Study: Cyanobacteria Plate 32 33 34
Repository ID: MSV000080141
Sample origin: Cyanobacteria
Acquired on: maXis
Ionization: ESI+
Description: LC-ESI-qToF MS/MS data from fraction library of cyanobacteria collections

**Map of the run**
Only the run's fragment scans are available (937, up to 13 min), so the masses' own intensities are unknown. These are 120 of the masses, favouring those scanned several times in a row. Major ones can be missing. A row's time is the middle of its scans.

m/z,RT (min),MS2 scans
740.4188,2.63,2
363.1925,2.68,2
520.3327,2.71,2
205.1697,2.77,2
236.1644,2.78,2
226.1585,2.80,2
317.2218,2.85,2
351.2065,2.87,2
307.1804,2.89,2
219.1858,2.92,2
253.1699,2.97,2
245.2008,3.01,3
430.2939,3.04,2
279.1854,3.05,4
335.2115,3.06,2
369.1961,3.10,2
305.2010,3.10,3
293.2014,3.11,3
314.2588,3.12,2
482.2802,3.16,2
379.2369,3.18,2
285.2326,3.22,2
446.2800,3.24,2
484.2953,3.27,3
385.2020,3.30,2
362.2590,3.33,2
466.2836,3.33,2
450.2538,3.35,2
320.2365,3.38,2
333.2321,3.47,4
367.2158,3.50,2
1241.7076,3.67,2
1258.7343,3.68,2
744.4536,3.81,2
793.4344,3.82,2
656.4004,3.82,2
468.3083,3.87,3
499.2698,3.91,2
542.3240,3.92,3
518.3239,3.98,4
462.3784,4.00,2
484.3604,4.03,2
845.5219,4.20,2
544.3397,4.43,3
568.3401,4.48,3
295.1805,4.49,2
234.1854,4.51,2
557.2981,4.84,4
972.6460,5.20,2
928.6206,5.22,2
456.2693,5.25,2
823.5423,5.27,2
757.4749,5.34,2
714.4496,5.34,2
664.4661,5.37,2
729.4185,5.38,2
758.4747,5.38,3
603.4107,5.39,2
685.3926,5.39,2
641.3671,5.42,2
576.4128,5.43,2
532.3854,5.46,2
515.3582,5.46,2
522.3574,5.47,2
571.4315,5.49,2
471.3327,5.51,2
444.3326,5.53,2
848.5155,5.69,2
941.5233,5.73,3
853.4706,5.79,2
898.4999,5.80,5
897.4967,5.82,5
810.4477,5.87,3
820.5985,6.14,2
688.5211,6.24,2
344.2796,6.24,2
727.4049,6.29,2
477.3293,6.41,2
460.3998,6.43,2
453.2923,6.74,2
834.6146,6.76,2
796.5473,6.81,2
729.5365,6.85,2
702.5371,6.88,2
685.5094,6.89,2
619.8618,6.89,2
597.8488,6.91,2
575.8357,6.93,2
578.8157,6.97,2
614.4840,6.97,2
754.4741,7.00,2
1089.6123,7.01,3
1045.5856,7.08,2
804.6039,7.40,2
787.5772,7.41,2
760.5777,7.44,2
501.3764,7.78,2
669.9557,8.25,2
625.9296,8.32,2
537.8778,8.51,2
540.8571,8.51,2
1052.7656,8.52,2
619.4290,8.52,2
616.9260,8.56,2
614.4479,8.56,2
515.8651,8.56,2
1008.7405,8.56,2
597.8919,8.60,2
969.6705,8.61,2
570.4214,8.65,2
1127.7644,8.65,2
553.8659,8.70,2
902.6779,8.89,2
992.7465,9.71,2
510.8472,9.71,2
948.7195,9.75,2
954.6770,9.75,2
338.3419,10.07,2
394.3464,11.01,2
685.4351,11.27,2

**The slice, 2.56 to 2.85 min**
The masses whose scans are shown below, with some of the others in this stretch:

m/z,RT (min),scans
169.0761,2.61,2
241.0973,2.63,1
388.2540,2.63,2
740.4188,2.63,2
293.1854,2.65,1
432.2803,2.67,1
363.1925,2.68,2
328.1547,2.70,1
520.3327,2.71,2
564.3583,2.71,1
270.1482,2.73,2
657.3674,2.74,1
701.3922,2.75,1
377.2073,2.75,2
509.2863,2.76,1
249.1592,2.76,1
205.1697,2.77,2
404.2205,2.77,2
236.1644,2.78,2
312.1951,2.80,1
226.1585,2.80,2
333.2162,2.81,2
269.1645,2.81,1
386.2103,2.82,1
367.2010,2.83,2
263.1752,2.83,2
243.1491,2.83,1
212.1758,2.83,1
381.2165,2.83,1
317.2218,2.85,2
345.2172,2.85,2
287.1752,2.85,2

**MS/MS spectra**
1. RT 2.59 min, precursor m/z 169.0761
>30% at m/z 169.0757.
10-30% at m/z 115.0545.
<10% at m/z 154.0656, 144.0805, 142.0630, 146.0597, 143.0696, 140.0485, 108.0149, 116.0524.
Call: Ion formula C11H9N2+; adduct and structure open. This scan alone may not settle the call.

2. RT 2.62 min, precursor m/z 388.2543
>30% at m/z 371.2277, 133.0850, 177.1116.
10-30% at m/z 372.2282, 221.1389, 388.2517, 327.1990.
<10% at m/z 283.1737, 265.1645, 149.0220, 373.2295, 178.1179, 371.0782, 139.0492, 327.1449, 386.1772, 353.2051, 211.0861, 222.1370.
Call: [M+NH4]+ of C16H34O9, probably Octaethylene glycol, OCCOCCOCCOCCOCCOCCOCCOCCO. Likely class: Organooxygen compounds.
Candidates for C16H34O9 [M+NH4]+, with the chance of each:
Octaethylene glycol, OCCOCCOCCOCCOCCOCCOCCOCCO 87%
not listed 13%
Peak assignments:
133.0850 = C6H13O3+ (piece *CCOCCOCCO)
283.1737 = C12H27O7+ (piece *OCCOCCOCCOCCOCCOCCO)
327.1990 = C14H31O8+ (piece *OCCOCCOCCOCCOCCOCCOCCO)
371.2277 = C16H35O9+
388.2517 = C16H38NO9+ precursor

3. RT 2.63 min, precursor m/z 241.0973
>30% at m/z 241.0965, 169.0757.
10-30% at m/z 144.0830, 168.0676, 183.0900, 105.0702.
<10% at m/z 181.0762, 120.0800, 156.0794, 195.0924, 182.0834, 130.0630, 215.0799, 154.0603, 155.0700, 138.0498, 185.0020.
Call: C14H13N2O2+; most likely C14H12N2O2 as [M+H]+. No structure assigned.
Peak assignments:
105.0702 = C8H9+
120.0800 = C8H10N+
168.0676 = C11H8N2+•
169.0757 = C11H9N2+
181.0762 = C12H9N2+
182.0834 = C12H10N2+•
195.0924 = C13H11N2+
215.0799 = C12H11N2O2+
241.0965 = C14H13N2O2+ precursor

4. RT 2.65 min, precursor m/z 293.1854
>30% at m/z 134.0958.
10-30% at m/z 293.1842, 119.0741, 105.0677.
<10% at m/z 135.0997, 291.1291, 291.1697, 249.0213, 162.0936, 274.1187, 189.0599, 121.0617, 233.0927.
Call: Fragments with one fitting formula: 134.0958 C9H12N+. Candidate ion formulas, none certain: C16H25N2O3+, score 0.31.

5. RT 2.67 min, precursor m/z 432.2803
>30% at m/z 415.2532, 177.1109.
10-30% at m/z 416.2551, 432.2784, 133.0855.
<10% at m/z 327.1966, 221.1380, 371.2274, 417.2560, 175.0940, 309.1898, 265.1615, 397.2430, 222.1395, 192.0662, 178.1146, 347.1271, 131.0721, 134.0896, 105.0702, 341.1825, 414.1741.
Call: [M+NH4]+ of C18H38O10, probably Nonaethylene glycol, OCCOCCOCCOCCOCCOCCOCCOCCOCCO. Likely class: Organooxygen compounds.
Candidates for C18H38O10 [M+NH4]+, with the chance of each:
Nonaethylene glycol, OCCOCCOCCOCCOCCOCCOCCOCCOCCO 84%
not listed 16%
Peak assignments:
133.0855 = C6H13O3+ (piece *CCOCCOCCO)
221.1380 = C10H21O5+ (piece *CCOCCOCCOCCOCCO)
371.2274 = C16H35O9+ (piece *OCCOCCOCCOCCOCCOCCOCCOCCO)
415.2532 = C18H39O10+
432.2784 = C18H42NO10+ precursor

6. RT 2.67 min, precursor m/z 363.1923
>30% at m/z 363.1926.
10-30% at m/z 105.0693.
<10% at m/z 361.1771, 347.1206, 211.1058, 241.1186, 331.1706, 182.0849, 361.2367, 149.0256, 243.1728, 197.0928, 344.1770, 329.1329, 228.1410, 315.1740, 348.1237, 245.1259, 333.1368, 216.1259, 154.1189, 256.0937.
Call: Best ion formula, uncertain: C19H27N2O5+.

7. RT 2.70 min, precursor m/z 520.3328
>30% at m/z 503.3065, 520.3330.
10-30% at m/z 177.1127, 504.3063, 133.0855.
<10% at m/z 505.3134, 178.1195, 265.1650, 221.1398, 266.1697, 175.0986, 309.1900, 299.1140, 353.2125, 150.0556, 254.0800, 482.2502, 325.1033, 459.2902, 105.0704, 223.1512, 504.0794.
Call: [M+NH4]+ of C22H46O12, probably undecaethylene glycol, OCCOCCOCCOCCOCCOCCOCCOCCOCCOCCOCCO.
Candidates for C22H46O12 [M+NH4]+, with the chance of each:
undecaethylene glycol, OCCOCCOCCOCCOCCOCCOCCOCCOCCOCCOCCO 81%
not listed 19%
Peak assignments:
133.0855 = C6H13O3+ (piece *CCOCCOCCO)
221.1398 = C10H21O5+ (piece *CCOCCOCCOCCOCCO)
265.1650 = C12H25O6+ (piece *CCOCCOCCOCCOCCOCCO)
503.3065 = C22H47O12+
520.3330 = C22H50NO12+ precursor

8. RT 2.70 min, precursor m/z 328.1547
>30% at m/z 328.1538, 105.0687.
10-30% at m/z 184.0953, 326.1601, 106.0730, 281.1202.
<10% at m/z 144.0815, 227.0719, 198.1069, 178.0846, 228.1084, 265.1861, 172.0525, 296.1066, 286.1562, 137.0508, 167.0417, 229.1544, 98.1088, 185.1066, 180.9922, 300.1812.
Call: C19H22NO4+; most likely C19H21NO4 as [M+H]+. No structure assigned.

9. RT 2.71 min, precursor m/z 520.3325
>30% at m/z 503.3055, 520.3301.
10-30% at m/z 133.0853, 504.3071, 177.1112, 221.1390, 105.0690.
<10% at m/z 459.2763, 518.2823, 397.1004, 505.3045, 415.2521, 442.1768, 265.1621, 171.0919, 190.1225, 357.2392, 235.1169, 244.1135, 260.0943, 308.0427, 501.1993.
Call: [M+NH4]+ of C22H46O12, probably undecaethylene glycol, OCCOCCOCCOCCOCCOCCOCCOCCOCCOCCOCCO. Likely class: Organooxygen compounds. This scan alone may not settle the call.
Candidates for C22H46O12 [M+NH4]+, with the chance of each:
undecaethylene glycol, OCCOCCOCCOCCOCCOCCOCCOCCOCCOCCOCCO 80%
not listed 20%
Peak assignments:
105.0690 = C8H9+
133.0853 = C6H13O3+ (piece *CCOCCOCCO)
190.1225 = C12H16NO+
221.1390 = C10H21O5+ (piece *CCOCCOCCOCCOCCO)
235.1169 = C10H19O6+
415.2521 = C18H39O10+ (piece *OCCOCCOCCOCCOCCOCCOCCOCCOCCO)
503.3055 = C22H47O12+
520.3301 = C22H50NO12+ precursor

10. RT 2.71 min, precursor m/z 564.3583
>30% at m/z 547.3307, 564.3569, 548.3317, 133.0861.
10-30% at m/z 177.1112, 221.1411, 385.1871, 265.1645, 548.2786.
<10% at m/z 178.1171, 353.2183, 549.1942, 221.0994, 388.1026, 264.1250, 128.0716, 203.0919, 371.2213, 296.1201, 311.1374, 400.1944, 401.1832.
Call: Mass differences fit NH3 to 547.3307. Fragments with one fitting formula: 128.0716 C6H10NO2+.

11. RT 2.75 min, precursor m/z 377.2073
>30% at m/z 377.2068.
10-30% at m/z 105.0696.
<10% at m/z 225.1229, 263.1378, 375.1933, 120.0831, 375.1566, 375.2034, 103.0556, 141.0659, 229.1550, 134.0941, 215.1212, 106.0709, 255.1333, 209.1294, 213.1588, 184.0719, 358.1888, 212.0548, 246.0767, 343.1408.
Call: Fragments with one fitting formula: 105.0696 C8H9+. Candidate ion formulas, none certain: C20H29N2O5+, score 0.12.

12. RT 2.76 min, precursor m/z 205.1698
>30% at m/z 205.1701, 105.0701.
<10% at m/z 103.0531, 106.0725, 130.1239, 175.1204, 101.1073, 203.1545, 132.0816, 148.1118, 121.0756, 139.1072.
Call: C13H21N2+; most likely C13H20N2 as [M+H]+. No structure assigned. Likely class: Benzene and substituted derivatives.
Candidates for C13H20N2 [M+H]+, with the chance of each:
1-methyl-4-(2-phenylethyl)piperazine, CN1CCN(CCc2ccccc2)CC1 27%
not listed 73%
Peak assignments:
101.1073 = C5H13N2+
103.0531 = C8H7+
105.0701 = C8H9+
132.0816 = C9H10N+
205.1701 = C13H21N2+ precursor

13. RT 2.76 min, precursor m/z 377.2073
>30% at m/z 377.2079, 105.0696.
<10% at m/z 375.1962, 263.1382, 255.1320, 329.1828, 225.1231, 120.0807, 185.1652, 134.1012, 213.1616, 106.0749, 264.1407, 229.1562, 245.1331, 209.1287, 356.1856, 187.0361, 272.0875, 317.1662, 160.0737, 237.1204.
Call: Fragments with one fitting formula: 120.0807 C8H10N+, 105.0696 C8H9+.

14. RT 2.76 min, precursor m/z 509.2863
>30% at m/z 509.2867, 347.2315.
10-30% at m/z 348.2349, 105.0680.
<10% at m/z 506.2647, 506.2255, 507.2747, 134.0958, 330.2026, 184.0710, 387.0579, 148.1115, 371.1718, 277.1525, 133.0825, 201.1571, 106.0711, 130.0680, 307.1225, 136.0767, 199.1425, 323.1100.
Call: Mass differences fit C6H10O5 to 347.2315. Fragments with one fitting formula: 148.1115 C10H14N+, 136.0767 C8H10NO+, 134.0958 C9H12N+.

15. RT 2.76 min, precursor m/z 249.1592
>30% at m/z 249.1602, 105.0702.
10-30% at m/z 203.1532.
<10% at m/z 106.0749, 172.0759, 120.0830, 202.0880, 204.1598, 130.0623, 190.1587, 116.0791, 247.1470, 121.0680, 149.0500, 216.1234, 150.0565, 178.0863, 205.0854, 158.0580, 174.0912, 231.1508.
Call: Best ion formula, uncertain: C14H21N2O2+.

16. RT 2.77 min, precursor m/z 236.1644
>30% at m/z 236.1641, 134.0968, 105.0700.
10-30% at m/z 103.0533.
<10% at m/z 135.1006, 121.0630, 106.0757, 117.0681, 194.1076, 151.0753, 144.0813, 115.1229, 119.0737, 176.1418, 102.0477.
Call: C14H22NO2+; most likely C14H21NO2 as [M+H]+. No structure assigned.
Candidates for C14H21NO2 [M+H]+, with the chance of each:
4-methyl-2-(2-phenylethylamino)pentanoic acid, CC(C)CC(NCCc1ccccc1)C(=O)O 45%
3-methyl-2-(2-phenylethylamino)pentanoic acid, CCC(C)C(NCCc1ccccc1)C(=O)O 9%
not listed 46%
Peak assignments:
103.0533 = C8H7+
105.0700 = C8H9+
134.0968 = C9H12N+
236.1641 = C14H22NO2+ precursor

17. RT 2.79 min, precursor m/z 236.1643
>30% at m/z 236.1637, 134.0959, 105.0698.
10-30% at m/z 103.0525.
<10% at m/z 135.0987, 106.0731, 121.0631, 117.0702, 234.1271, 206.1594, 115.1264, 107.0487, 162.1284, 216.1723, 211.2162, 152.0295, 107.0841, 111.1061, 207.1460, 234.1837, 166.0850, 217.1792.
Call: C14H22NO2+; most likely C14H21NO2 as [M+H]+. No structure assigned. This scan alone may not settle the call.
Candidates for C14H21NO2 [M+H]+, with the chance of each:
CCCCCOC(=O)NCCc1ccccc1 (in silico) 7%
6-hydroxy-N-(2-phenylethyl)hexanamide, O=C(CCCCCO)NCCc1ccccc1 (in silico) 3%
not listed 90%
Peak assignments:
105.0698 = C8H9+
107.0487 = C7H7O+
117.0702 = C9H9+
134.0959 = C9H12N+
162.1284 = C11H16N+
236.1637 = C14H22NO2+ precursor

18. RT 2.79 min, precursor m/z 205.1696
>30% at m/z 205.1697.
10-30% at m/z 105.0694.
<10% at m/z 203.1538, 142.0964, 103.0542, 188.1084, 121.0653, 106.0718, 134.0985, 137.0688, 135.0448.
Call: Fragments with one fitting formula: 105.0694 C8H9+, 103.0542 C8H7+.

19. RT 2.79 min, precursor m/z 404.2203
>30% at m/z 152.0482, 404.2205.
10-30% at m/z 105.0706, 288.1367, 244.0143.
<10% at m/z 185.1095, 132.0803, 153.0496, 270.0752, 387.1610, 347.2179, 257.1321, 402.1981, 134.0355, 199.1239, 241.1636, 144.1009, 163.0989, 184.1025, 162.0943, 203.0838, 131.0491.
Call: Fragments with one fitting formula: 132.0803 C9H10N+, 105.0706 C8H9+.

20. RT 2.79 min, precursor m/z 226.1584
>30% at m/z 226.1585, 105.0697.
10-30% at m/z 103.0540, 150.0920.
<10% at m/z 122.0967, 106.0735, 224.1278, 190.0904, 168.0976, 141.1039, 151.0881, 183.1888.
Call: Ion formula C16H20N+; adduct and structure open.
Peak assignments:
103.0540 = C8H7+
105.0697 = C8H9+
122.0967 = C8H12N+
226.1585 = C16H20N+ precursor

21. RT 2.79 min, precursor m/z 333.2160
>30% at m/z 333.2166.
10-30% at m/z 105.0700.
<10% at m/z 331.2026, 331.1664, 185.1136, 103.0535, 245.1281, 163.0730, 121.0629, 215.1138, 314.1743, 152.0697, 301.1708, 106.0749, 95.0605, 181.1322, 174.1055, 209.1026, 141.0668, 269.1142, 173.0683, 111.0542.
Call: Best ion formula, uncertain: C19H29N2O3+. This scan alone may not settle the call.

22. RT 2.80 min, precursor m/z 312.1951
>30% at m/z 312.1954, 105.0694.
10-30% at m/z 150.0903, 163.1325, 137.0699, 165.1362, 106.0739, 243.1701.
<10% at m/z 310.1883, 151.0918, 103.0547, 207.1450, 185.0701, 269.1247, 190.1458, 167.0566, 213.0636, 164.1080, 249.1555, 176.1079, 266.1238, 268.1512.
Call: Best ion formula, uncertain: C20H26NO2+.

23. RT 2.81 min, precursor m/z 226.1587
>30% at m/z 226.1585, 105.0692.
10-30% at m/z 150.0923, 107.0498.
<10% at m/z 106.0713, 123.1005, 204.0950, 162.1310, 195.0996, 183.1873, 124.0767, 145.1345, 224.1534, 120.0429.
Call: Best ion formula, uncertain: C16H20N+.

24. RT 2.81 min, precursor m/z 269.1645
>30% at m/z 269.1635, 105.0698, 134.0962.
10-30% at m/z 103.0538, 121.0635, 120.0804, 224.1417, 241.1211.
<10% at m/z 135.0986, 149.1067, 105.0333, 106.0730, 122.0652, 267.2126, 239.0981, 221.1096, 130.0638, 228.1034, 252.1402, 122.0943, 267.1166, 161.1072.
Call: C17H21N2O+; most likely C17H20N2O as [M+H]+. No structure assigned.
Peak assignments:
103.0538 = C8H7+
105.0333 = C7H5O+
105.0698 = C8H9+
120.0804 = C8H10N+
134.0962 = C9H12N+
149.1067 = C9H13N2+
161.1072 = C10H13N2+
224.1417 = C16H18N+
269.1635 = C17H21N2O+ precursor

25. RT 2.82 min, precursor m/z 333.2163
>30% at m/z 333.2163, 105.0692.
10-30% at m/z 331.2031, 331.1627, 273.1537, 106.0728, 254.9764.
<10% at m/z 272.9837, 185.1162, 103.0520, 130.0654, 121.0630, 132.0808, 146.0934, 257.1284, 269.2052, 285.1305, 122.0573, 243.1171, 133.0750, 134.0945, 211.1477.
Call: Best ion formula, uncertain: C19H29N2O3+. This scan alone may not settle the call.

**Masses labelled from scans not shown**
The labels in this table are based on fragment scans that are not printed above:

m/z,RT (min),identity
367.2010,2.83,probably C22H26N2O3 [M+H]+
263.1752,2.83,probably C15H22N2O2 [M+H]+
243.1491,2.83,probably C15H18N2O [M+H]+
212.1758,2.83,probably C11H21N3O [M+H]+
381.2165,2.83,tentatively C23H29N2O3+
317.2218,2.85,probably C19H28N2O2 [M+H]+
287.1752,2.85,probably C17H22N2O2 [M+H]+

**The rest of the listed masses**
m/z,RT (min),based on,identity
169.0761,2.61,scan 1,probably C11H9N2+
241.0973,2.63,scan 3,probably C14H12N2O2 [M+H]+
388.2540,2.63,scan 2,"likely Octaethylene glycol, C16H34O9 [M+NH4]+, usually a lab contaminant"
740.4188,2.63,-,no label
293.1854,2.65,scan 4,no label
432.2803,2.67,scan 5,"likely Nonaethylene glycol, C18H38O10 [M+NH4]+, usually a lab contaminant"
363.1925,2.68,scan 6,tentatively C19H27N2O5+
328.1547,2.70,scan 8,probably C19H21NO4 [M+H]+
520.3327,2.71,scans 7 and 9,"likely undecaethylene glycol, C22H46O12 [M+NH4]+, usually a lab contaminant"
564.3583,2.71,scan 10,no label
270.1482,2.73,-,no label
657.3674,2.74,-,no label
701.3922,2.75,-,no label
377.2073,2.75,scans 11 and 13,no label
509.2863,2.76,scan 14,no label
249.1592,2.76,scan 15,tentatively C14H21N2O2+
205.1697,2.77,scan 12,probably C13H20N2 [M+H]+
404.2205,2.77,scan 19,no label
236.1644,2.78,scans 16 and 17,probably C14H21NO2 [M+H]+
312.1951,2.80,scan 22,tentatively C20H26NO2+
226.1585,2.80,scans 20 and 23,C16H20N+
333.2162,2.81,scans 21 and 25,tentatively C19H29N2O3+
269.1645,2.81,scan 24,probably C17H20N2O [M+H]+
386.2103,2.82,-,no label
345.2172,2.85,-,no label